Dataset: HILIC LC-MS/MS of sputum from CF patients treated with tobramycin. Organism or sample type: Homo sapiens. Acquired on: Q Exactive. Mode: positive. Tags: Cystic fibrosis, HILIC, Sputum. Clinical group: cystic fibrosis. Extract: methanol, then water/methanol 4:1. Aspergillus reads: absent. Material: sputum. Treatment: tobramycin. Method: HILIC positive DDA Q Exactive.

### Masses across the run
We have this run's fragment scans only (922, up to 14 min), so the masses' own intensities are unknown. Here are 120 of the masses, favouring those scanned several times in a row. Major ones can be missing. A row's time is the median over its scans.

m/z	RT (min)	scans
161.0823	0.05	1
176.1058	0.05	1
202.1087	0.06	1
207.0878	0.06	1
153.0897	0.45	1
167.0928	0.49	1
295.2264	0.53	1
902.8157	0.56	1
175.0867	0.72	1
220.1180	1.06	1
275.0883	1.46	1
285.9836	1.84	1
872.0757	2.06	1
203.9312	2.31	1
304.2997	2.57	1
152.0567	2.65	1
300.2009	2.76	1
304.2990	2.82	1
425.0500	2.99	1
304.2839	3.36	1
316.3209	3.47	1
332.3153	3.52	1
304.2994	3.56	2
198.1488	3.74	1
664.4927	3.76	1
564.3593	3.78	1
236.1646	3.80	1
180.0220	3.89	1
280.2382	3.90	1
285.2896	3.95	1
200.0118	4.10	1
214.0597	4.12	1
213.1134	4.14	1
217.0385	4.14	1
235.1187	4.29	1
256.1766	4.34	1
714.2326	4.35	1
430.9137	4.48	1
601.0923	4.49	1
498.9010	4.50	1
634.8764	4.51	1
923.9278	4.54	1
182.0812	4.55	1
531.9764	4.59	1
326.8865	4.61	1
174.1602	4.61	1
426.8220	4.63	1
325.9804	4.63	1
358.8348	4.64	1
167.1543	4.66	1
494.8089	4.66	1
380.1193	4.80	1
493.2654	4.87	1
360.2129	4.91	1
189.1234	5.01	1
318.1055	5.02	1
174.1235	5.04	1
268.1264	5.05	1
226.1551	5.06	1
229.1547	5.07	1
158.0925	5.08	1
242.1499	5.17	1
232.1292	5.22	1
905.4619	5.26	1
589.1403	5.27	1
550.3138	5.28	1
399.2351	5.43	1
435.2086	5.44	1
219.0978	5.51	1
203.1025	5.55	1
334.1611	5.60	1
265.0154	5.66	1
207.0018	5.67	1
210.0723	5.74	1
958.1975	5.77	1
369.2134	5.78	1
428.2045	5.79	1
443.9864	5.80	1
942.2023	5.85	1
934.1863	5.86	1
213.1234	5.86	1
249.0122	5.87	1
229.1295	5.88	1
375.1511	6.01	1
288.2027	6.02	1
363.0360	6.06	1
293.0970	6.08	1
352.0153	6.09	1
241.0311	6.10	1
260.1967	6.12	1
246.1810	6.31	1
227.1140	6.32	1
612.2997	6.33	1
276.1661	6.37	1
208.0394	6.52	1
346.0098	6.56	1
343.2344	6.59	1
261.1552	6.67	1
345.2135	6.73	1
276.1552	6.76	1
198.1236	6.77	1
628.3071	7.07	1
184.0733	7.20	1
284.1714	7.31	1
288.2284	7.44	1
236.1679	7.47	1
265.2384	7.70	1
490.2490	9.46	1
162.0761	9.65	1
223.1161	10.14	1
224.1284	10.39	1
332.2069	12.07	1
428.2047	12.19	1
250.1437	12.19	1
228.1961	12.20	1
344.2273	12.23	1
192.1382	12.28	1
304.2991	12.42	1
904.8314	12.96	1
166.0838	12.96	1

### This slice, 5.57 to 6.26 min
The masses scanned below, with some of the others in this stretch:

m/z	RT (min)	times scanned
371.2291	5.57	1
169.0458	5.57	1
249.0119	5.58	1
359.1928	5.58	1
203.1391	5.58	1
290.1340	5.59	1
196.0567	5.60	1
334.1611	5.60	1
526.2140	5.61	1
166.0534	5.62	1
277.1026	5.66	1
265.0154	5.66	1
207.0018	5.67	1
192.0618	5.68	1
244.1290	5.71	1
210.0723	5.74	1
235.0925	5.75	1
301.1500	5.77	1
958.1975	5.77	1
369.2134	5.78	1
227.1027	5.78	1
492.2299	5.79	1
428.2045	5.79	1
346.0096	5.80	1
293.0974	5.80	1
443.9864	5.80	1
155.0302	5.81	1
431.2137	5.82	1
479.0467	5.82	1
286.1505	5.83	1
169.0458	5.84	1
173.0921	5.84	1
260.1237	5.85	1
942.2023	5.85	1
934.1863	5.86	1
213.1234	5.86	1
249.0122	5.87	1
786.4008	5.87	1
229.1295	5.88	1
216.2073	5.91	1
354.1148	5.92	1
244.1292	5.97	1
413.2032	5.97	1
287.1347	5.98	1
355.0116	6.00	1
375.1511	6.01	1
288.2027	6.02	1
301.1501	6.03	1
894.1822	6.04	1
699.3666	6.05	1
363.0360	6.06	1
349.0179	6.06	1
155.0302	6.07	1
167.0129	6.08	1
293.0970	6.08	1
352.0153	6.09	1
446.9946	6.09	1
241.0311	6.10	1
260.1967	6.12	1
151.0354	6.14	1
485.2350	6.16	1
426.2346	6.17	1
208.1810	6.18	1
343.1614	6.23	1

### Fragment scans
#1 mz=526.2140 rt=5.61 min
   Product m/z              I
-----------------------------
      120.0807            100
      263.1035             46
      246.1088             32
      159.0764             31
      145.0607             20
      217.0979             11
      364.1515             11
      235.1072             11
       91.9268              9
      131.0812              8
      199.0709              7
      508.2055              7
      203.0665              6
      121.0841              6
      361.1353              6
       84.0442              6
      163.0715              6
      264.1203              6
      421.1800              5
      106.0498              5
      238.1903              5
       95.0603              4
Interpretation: Tentative composition C22H32N5O10+. Estimated probability 0.72.
Possible structures for C22H31N5O10 [M+H]+ (probability): CC(O)C(NC(=O)CNC(=O)C(CO)NC(=O)C(CC(=O)O)NC(=O)C(N)Cc1ccccc1)C(=O)O: 0.12; NC(Cc1ccccc1)C(=O)NC(CC(=O)O)C(=O)NC(CO)C(=O)NCC(=O)NC(CCO)C(=O)O (in silico): 0.08; other: 0.80
Peak formulas, by exact mass: m/z 508.2055 C22H30N5O9+ (loss of H2O); m/z 364.1515 C17H22N3O6+; m/z 361.1353 C13H21N4O8+; m/z 263.1035 C13H15N2O4+; m/z 246.1088 C9H16N3O5+; m/z 238.1903 C13H24N3O+; m/z 235.1072 C12H15N2O3+; m/z 217.0979 C12H13N2O2+; m/z 203.0665 C7H11N2O5+; m/z 199.0709 C8H11N2O4+; m/z 163.0715 C5H11N2O4+; m/z 159.0764 C6H11N2O3+; m/z 145.0607 C5H9N2O3+; m/z 131.0812 C5H11N2O2+; m/z 120.0807 C8H10N+; m/z 106.0498 C3H8NO3+; m/z 95.0603 C5H7N2+; m/z 84.0442 C4H6NO+

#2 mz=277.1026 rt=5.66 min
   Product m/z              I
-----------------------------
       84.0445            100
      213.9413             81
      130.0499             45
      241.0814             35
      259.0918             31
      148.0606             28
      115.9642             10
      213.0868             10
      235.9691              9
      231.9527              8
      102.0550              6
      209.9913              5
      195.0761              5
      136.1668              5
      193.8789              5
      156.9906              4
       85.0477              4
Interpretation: [M+H]+ of C10H16N2O7; a weak lead is Glu-glu, NC(CCC(=O)O)C(=O)NC(CCC(=O)O)C(=O)O or something close to it. Estimated probability 0.60. Class: Carboxylic acids and derivatives.
Peak formulas, by exact mass: m/z 259.0918 C10H15N2O6+ (loss of H2O); m/z 241.0814 C10H13N2O5+ (loss of 2 H2O); m/z 213.0868 C9H13N2O4+ (loss of CH2O2 + H2O); m/z 195.0761 C9H11N2O3+; m/z 148.0606 C5H10NO4+; m/z 130.0499 C5H8NO3+; m/z 102.0550 C4H8NO2+; m/z 84.0445 C4H6NO+

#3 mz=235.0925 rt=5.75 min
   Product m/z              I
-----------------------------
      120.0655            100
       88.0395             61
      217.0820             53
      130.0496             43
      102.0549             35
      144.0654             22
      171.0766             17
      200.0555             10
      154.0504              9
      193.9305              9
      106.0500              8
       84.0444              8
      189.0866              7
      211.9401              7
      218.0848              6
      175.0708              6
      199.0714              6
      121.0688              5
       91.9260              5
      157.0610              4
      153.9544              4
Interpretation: [M+H]+ of C8H14N2O6; a weak lead is aspartylthreonine, CC(O)C(NC(=O)C(N)CC(=O)O)C(=O)O or something close to it. Estimated probability 0.64. Class: Carboxylic acids and derivatives.
Peak formulas, by exact mass: m/z 217.0820 C8H13N2O5+ (loss of H2O); m/z 200.0555 C8H10NO5+ (loss of H2O + NH3); m/z 199.0714 C8H11N2O4+ (loss of 2 H2O); m/z 189.0866 C7H13N2O4+ (loss of CH2O2); m/z 175.0708 C6H11N2O4+ (loss of C2H4O2); m/z 171.0766 C7H11N2O3+ (loss of CH2O2 + H2O); m/z 157.0610 C6H9N2O3+ (loss of C2H6O3); m/z 154.0504 C7H8NO3+; m/z 144.0654 C6H10NO3+ (loss of C2H5NO3); m/z 130.0496 C5H8NO3+; m/z 120.0655 C4H10NO3+; m/z 106.0500 C3H8NO3+; m/z 102.0549 C4H8NO2+; m/z 88.0395 C3H6NO2+; m/z 84.0444 C4H6NO+

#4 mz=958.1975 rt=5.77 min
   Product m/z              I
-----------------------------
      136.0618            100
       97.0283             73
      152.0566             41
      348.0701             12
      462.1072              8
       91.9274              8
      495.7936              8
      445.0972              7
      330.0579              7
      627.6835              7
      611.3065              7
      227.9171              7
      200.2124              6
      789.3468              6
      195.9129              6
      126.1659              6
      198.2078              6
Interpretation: Likely formula C30H37N15O18P2 ([M+H]+, ion C30H38N15O18P2+). Estimated probability 0.71.
Possible structures for C30H37N15O18P2 [M+H]+ (probability): Nc1nc2c(ncn2C2OC(CO)C(OP(=O)(O)OCC3OC(n4cnc5c(=O)[nH]c(N)nc54)C(O)C3OP(=O)(O)OCC3OC(n4cnc5c(N)ncnc54)C(O)C3O)C2O)c(=O)[nH]1: 0.29; Nc1nc2c(ncn2C2OC(COP(=O)(O)OC3C(COP(=O)(O)OC4C(CO)OC(n5cnc6c(=O)[nH]c(N)nc65)C4O)OC(n4cnc5c(N)ncnc54)C3O)C(O)C2O)c(=O)[nH]1: 0.23; Nc1nc2c(ncn2C2OC(COP(=O)(O)OC3C(COP(=O)(O)OC4C(CO)OC(n5cnc6c(N)ncnc65)C4O)OC(n4cnc5c(=O)[nH]c(N)nc54)C3O)C(O)C2O)c(=O)[nH]1: 0.16; other: 0.32
Peak formulas, by exact mass: m/z 200.2124 C11H26N3+; m/z 152.0566 C5H6N5O+; m/z 136.0618 C5H6N5+; m/z 97.0283 C5H5O2+

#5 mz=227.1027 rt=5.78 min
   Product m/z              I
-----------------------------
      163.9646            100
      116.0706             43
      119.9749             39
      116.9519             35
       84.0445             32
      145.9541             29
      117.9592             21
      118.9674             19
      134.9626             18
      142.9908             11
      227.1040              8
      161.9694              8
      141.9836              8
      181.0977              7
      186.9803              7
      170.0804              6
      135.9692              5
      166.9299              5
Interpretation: Tentative composition C10H15N2O4+. Possibly formed in the source. Much of the strong signal is not assigned to this ion.

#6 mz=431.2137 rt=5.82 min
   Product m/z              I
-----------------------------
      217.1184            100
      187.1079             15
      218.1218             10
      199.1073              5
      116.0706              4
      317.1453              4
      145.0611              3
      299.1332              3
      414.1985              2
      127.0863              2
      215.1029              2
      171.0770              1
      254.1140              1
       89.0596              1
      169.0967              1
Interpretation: Candidate ion formulas, none certain: C18H31N4O8+ 0.26.

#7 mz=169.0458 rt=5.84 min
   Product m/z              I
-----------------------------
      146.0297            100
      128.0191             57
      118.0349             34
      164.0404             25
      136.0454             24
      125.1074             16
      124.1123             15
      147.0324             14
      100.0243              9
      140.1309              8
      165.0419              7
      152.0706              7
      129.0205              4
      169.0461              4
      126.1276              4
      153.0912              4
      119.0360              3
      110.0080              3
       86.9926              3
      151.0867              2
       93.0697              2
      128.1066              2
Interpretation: Probably not a sample metabolite as such: magnesium adduct ion, MgC5H9N2O3+. Estimated probability 0.93.

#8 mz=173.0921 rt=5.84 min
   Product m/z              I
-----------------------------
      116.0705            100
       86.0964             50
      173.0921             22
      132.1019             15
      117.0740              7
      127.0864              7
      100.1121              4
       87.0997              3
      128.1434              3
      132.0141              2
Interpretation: Glycyl-L-proline, NCC(=O)N1CCCC1C(=O)O or a close isomer (C7H12N2O3, [M+H]+). Estimated probability 0.92. Class: Carboxylic acids and derivatives.
Peak formulas, by exact mass: m/z 173.0921 precursor; m/z 127.0864 C6H11N2O+ (loss of CH2O2); m/z 116.0705 C5H10NO2+ (loss of C2H3NO); m/z 86.0964 C5H12N+ (loss of C2HNO3)

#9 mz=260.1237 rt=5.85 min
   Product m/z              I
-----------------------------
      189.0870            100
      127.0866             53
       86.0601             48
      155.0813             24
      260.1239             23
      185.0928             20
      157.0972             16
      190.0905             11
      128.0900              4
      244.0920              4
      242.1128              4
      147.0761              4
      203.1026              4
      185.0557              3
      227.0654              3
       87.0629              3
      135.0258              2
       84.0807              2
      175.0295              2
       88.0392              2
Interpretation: Composition C10H18N3O5+; not identified further. Estimated probability 1.00.
Peak formulas, by exact mass: m/z 260.1239 precursor; m/z 244.0920 C9H14N3O5+ (loss of CH4); m/z 189.0870 C7H13N2O4+ (loss of C3H5NO); m/z 185.0928 C8H13N2O3+ (loss of C2H5NO2); m/z 157.0972 C7H13N2O2+; m/z 155.0813 C7H11N2O2+; m/z 127.0866 C6H11N2O+; m/z 86.0601 C4H8NO+

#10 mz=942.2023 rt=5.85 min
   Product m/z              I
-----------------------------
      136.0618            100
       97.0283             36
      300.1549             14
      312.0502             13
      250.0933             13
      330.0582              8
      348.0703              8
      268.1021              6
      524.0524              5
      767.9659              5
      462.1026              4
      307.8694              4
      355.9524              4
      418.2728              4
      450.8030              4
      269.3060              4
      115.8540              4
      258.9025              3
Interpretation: Likely formula C30H37N15O17P2 ([M+H]+, ion C30H38N15O17P2+). Estimated probability 0.71.
Possible structures for C30H37N15O17P2 [M+H]+ (probability): Nc1nc2c(ncn2C2OC(C(CC3OC(n4cnc5c(N)ncnc54)C(O)C3O)OCC3OC(n4cnc5c(N)ncnc54)C(O)C3OP(=O)(O)O)C(O)C2OP(=O)(O)O)c(=O)[nH]1: 0.19; Nc1nc2c(ncn2C2OC(COP(=O)(O)OC3C(COP(=O)(O)OC4C(CO)OC(n5cnc6c(N)ncnc65)C4O)OC(n4cnc5c(N)ncnc54)C3O)C(O)C2O)c(=O)[nH]1: 0.12; Nc1nc2c(ncn2C2OC(COP(=O)(O)OC3C(CO)OC(n4cnc5c(N)ncnc54)C3O)C(OP(=O)(O)OCC3OC(n4cnc5c(N)ncnc54)C(O)C3O)C2O)c(=O)[nH]1: 0.10; Nc1nc2c(ncn2C2OC(CO)C(OP(=O)(O)OCC3OC(n4cnc5c(N)ncnc54)C(O)C3OP(=O)(O)OCC3OC(n4cnc5c(N)ncnc54)C(O)C3O)C2O)c(=O)[nH]1: 0.06; other: 0.53
Peak formulas, by exact mass: m/z 136.0618 C5H6N5+; m/z 97.0283 C5H5O2+

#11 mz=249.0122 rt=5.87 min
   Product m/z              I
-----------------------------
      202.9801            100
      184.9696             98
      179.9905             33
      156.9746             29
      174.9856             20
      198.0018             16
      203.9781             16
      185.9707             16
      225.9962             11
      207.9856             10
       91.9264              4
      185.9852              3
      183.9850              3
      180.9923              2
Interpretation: Reads as inorganic or metal-containing ion. Estimated probability 0.80.

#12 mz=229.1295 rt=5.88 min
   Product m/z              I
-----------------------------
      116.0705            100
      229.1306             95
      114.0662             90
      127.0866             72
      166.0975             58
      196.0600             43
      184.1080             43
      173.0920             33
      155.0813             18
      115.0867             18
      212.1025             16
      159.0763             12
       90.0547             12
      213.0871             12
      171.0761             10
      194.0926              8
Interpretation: Likely formula C9H16N4O3 ([M+H]+, ion C9H17N4O3+). Estimated probability 0.96. Class: Carboxylic acids and derivatives.
Possible structures for C9H16N4O3 [M+H]+ (probability): CC1NC(=NCCCC(N)C(=O)O)N=C1O: 0.46; other: 0.54
Peak formulas, by exact mass: m/z 229.1306 precursor; m/z 212.1025 C9H14N3O3+ (loss of NH3); m/z 194.0926 C9H12N3O2+ (loss of H2O + NH3); m/z 184.1080 C8H14N3O2+ (loss of CH3NO); m/z 173.0920 C7H13N2O3+ (loss of C2H4N2); m/z 171.0761 C7H11N2O3+ (loss of C2H6N2); m/z 166.0975 C8H12N3O+ (loss of CH5NO2); m/z 159.0763 C6H11N2O3+ (loss of C3H6N2); m/z 155.0813 C7H11N2O2+ (loss of C2H6N2O); m/z 127.0866 C6H11N2O+; m/z 116.0705 C5H10NO2+; m/z 115.0867 C5H11N2O+; m/z 114.0662 C4H8N3O+; m/z 90.0547 C3H8NO2+

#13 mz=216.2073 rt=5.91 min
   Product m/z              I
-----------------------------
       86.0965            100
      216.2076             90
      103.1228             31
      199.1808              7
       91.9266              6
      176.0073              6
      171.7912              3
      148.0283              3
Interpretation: Likely formula C11H25N3O ([M+H]+, ion C11H26N3O+). Estimated probability 0.90. Class: Carboxylic acids and derivatives.
Possible structures for C11H25N3O [M+H]+ (probability): CC(C)CC(N)C(=O)NCCCCCN (in silico): 0.12; CCC(C)C(N)C(=O)NCCCCCN (in silico): 0.07; other: 0.81
Peak formulas, by exact mass: m/z 216.2076 precursor; m/z 199.1808 C11H23N2O+ (loss of NH3); m/z 103.1228 C5H15N2+; m/z 86.0965 C5H12N+

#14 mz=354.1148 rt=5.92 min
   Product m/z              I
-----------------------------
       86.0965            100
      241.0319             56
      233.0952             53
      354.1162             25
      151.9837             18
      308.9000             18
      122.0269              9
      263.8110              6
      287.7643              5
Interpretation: Likely formula C12H23N3O5S2 ([M+H]+, ion C12H24N3O5S2+). Estimated probability 0.95. Class: Carboxylic acids and derivatives.
Possible structures for C12H23N3O5S2 [M+H]+ (probability): CCC(C)C(N)C(=O)NC(CSSCC(N)C(=O)O)C(=O)O (in silico): 0.06; CC(C)CC(N)C(=O)NC(CSSCC(N)C(=O)O)C(=O)O (in silico): 0.06; other: 0.88
Peak formulas, by exact mass: m/z 354.1162 precursor; m/z 241.0319 C6H13N2O4S2+; m/z 233.0952 C9H17N2O3S+; m/z 151.9837 C3H6NO2S2+; m/z 122.0269 C3H8NO2S+; m/z 86.0965 C5H12N+

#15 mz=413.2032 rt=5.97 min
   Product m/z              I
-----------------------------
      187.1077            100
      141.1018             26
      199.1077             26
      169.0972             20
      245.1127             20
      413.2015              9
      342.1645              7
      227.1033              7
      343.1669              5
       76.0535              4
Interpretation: Likely formula C18H28N4O7 ([M+H]+, ion C18H29N4O7+). Estimated probability 0.95.
Possible structures for C18H28N4O7 [M+H]+ (probability): CC(NC(=O)C1CCCN1C(=O)C(CCC(=O)O)NC(=O)C1CCCN1)C(=O)O (in silico): 0.16; CC(NC(=O)C1CCCN1C(=O)C1CCCN1C(=O)C(N)CCC(=O)O)C(=O)O (in silico): 0.03; other: 0.81
Peak formulas, by exact mass: m/z 413.2015 precursor; m/z 342.1645 C15H24N3O6+ (loss of C3H5NO); m/z 245.1127 C10H17N2O5+; m/z 227.1033 C10H15N2O4+; m/z 199.1077 C9H15N2O3+; m/z 187.1077 C8H15N2O3+; m/z 169.0972 C8H13N2O2+; m/z 141.1018 C7H13N2O+

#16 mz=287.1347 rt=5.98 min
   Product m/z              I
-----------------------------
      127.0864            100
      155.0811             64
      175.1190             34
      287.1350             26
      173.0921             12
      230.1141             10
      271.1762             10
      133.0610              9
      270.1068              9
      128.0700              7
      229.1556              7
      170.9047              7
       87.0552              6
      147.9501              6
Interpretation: Likely formula C11H18N4O5 ([M+H]+, ion C11H19N4O5+). Estimated probability 0.73.
Possible structures for C11H18N4O5 [M+H]+ (probability): NCC(=O)N1CCCC1C(=O)NCC(=O)NCC(=O)O: 0.14; other: 0.86
Peak formulas, by exact mass: m/z 287.1350 precursor; m/z 230.1141 C9H16N3O4+ (loss of C2H3NO); m/z 175.1190 C6H15N4O2+; m/z 173.0921 C7H13N2O3+; m/z 155.0811 C7H11N2O2+; m/z 133.0610 C4H9N2O3+; m/z 128.0700 C6H10NO2+; m/z 127.0864 C6H11N2O+; m/z 87.0552 C3H7N2O+

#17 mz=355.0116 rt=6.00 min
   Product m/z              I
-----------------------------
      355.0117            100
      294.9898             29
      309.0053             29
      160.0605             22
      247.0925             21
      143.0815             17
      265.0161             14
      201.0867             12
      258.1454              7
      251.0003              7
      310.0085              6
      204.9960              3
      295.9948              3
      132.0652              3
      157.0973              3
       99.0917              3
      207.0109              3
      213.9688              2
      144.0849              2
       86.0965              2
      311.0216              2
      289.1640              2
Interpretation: Mass differences fit CH2O2 to 309.0053, C2H4O2 to 294.9898. Low-mass fragments fit 143.0815 C6H11N2O2+, 132.0652 C5H10NO3+, 99.0917 C5H11N2+, 86.0965 C5H12N+.

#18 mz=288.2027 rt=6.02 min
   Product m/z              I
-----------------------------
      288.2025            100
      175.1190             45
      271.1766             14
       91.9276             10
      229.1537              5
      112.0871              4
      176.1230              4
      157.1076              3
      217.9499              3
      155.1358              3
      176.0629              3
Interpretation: Likely formula C12H25N5O3 ([M+H]+, ion C12H26N5O3+). Estimated probability 0.79. Class: Carboxylic acids and derivatives.
Possible structures for C12H25N5O3 [M+H]+ (probability): Arginylleucine, CC(C)CC(NC(=O)C(N)CCCNC(=N)N)C(=O)O: 0.11; LR dipeptide, CC(C)CC(N)C(=O)NC(CCCN=C(N)N)C(=O)O: 0.09; isoleucylarginine, CCC(C)C(N)C(=O)NC(CCCN=C(N)N)C(=O)O: 0.06; CCC(C)C(NC(=O)C(N)CCCN=C(N)N)C(=O)O: 0.04; other: 0.70
Peak formulas, by exact mass: m/z 288.2025 precursor; m/z 271.1766 C12H23N4O3+ (loss of NH3); m/z 229.1537 C11H21N2O3+ (loss of CH5N3); m/z 175.1190 C6H15N4O2+; m/z 157.1076 C6H13N4O+; m/z 112.0871 C5H10N3+

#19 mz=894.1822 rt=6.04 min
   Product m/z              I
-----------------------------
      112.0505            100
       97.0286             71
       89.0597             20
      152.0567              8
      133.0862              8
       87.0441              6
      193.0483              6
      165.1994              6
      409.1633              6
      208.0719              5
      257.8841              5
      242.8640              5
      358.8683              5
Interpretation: Low-mass fragments fit 133.0862 C6H13O3+, 112.0505 C4H6N3O+, 97.0286 C5H5O2+, 89.0597 C4H9O2+, 87.0441 C4H7O2+.

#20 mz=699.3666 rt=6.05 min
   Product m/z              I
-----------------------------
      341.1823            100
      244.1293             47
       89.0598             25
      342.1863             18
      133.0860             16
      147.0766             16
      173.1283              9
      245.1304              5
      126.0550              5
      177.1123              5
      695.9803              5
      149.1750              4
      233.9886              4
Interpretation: Low-mass fragments fit 147.0766 C5H11N2O3+, 133.0860 C6H13O3+, 126.0550 C6H8NO2+, 89.0598 C4H9O2+.

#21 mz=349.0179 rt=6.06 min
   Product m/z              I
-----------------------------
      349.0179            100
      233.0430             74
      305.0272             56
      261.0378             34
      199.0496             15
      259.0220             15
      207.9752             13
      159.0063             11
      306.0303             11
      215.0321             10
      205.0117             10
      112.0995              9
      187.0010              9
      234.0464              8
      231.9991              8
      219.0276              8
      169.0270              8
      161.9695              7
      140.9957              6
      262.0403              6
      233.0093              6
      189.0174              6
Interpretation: Mass differences fit CO2 to 305.0272. Candidate ion formulas, none certain: C9H10N4O9P+ 0.13.

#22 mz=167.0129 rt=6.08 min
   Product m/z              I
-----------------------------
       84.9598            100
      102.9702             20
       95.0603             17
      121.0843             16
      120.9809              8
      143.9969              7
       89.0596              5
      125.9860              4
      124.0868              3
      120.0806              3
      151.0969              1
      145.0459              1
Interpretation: Reads as inorganic or metal-containing ion. Estimated probability 0.80.

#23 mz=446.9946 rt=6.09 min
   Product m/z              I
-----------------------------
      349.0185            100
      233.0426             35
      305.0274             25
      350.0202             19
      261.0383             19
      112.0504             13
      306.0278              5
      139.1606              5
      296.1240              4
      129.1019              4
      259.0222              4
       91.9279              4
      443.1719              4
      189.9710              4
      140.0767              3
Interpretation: Mass differences fit H3PO4 to 349.0185. Low-mass fragments fit 112.0504 C4H6N3O+.

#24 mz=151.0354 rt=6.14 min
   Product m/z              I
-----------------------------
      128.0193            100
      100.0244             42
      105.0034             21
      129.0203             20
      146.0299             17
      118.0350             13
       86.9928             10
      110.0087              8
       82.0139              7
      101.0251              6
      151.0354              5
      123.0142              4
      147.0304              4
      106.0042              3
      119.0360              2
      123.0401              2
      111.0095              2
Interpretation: Probably not a sample metabolite as such: magnesium adduct ion, MgC5H7N2O2+. Estimated probability 0.79.

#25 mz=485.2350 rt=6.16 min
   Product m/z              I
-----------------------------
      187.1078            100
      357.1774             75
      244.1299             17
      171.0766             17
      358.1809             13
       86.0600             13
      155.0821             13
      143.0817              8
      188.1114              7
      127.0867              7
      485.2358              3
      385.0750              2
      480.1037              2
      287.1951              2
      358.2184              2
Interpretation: Likely formula C20H32N6O8 ([M+H]+, ion C20H33N6O8+). Estimated probability 0.90. Class: Polypeptides.
Peak formulas, by exact mass: m/z 485.2358 precursor; m/z 357.1774 C15H25N4O6+; m/z 244.1299 C10H18N3O4+; m/z 187.1078 C8H15N2O3+; m/z 171.0766 C7H11N2O3+; m/z 155.0821 C7H11N2O2+; m/z 143.0817 C6H11N2O2+; m/z 127.0867 C6H11N2O+; m/z 86.0600 C4H8NO+

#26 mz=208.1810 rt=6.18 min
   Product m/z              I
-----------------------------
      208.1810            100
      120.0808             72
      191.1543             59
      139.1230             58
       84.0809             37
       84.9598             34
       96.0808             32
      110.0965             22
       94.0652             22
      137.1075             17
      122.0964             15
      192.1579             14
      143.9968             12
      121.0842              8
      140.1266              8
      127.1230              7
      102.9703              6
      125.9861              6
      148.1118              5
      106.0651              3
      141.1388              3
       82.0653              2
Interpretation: Tentative composition C12H22N3+. This ion alone may not settle the call. Estimated probability 0.54.
Peak formulas, by exact mass: m/z 208.1810 precursor; m/z 191.1543 C12H19N2+ (loss of NH3); m/z 148.1118 C10H14N+ (loss of C2H8N2); m/z 139.1230 C8H15N2+ (loss of C4H7N); m/z 137.1075 C8H13N2+ (loss of C4H9N); m/z 127.1230 C7H15N2+ (loss of C5H7N); m/z 122.0964 C8H12N+ (loss of C4H10N2); m/z 120.0808 C8H10N+ (loss of C4H12N2); m/z 110.0965 C7H12N+ (loss of C5H10N2); m/z 96.0808 C6H10N+; m/z 94.0652 C6H8N+; m/z 84.0809 C5H10N+

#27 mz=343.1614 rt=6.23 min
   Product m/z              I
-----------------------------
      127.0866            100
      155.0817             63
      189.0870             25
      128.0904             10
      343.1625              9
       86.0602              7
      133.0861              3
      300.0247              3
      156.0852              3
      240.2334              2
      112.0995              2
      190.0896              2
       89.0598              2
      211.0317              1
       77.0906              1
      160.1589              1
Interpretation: Likely formula C14H22N4O6 ([M+H]+, ion C14H23N4O6+). Estimated probability 0.84.
Possible structures for C14H22N4O6 [M+H]+ (probability): NCC(=O)N1CCCC1C(=O)N1CC(O)CC1C(=O)NCC(=O)O (in silico): 0.16; NCC(=O)N1CCCC1C(=O)N1CCC(O)C1C(=O)NCC(=O)O (in silico): 0.04; other: 0.80
Peak formulas, by exact mass: m/z 343.1625 precursor; m/z 189.0870 C7H13N2O4+; m/z 155.0817 C7H11N2O2+; m/z 127.0866 C6H11N2O+; m/z 86.0602 C4H8NO+

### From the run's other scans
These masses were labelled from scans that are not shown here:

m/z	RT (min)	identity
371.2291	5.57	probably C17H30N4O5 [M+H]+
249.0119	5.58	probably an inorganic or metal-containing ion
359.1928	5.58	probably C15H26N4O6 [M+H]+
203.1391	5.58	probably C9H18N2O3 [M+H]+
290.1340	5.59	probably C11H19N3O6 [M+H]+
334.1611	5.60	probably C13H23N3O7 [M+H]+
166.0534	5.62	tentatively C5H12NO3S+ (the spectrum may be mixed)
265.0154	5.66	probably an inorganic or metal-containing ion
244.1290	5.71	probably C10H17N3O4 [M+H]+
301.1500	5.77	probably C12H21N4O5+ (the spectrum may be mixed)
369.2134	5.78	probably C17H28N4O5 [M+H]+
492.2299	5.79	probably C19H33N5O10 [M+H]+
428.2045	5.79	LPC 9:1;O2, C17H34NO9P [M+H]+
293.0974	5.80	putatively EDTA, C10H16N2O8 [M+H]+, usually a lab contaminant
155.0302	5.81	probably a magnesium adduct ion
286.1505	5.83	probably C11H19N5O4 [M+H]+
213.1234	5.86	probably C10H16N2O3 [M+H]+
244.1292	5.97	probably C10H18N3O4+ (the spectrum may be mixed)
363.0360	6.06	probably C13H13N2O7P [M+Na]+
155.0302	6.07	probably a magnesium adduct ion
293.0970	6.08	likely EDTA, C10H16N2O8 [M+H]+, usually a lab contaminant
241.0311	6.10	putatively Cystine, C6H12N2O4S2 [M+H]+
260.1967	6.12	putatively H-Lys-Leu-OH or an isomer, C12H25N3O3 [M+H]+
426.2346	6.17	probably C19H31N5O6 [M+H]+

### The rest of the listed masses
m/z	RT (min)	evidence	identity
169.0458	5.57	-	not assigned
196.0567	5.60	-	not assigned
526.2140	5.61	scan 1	tentatively C22H32N5O10+
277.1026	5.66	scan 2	tentatively Glu-glu or an isomer, C10H16N2O7 [M+H]+
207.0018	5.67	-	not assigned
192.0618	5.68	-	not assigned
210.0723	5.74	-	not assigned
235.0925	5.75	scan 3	tentatively aspartylthreonine or an isomer, C8H14N2O6 [M+H]+
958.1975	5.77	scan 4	probably C30H37N15O18P2 [M+H]+
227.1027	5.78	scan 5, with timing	probably [M+H-NH3]+ of the molecule that gives 244.1290 (C10H17N3O4)
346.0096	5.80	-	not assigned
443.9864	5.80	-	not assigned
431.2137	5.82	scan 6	not assigned
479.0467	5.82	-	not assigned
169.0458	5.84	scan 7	probably a magnesium adduct ion
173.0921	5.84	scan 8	Glycyl-L-proline or an isomer, C7H12N2O3 [M+H]+
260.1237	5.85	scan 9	C10H18N3O5+
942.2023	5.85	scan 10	probably C30H37N15O17P2 [M+H]+
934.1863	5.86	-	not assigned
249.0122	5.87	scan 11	probably an inorganic or metal-containing ion
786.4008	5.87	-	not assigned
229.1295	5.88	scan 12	probably C9H16N4O3 [M+H]+
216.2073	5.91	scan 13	probably C11H25N3O [M+H]+
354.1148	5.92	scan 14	probably C12H23N3O5S2 [M+H]+
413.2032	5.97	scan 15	probably C18H28N4O7 [M+H]+
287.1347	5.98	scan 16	probably C11H18N4O5 [M+H]+
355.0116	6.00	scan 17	not assigned
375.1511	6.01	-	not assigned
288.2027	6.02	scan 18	probably C12H25N5O3 [M+H]+
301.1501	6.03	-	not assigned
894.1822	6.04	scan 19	not assigned
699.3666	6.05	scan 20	not assigned
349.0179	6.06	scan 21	not assigned
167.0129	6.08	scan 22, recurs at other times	probably an inorganic or metal-containing ion (perhaps background, or a peak's tail)
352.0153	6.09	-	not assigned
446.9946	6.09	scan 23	not assigned
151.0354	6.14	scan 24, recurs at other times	probably a magnesium adduct ion (perhaps background, or a peak's tail)
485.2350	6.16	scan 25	probably C20H32N6O8 [M+H]+
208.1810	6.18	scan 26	tentatively C12H22N3+
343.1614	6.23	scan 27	probably C14H22N4O6 [M+H]+

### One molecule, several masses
- At 5.71 min, 2 masses probably come from one molecule, C10H17N3O4: 244.1290 [M+H]+ and 227.1027 [M+H-NH3]+.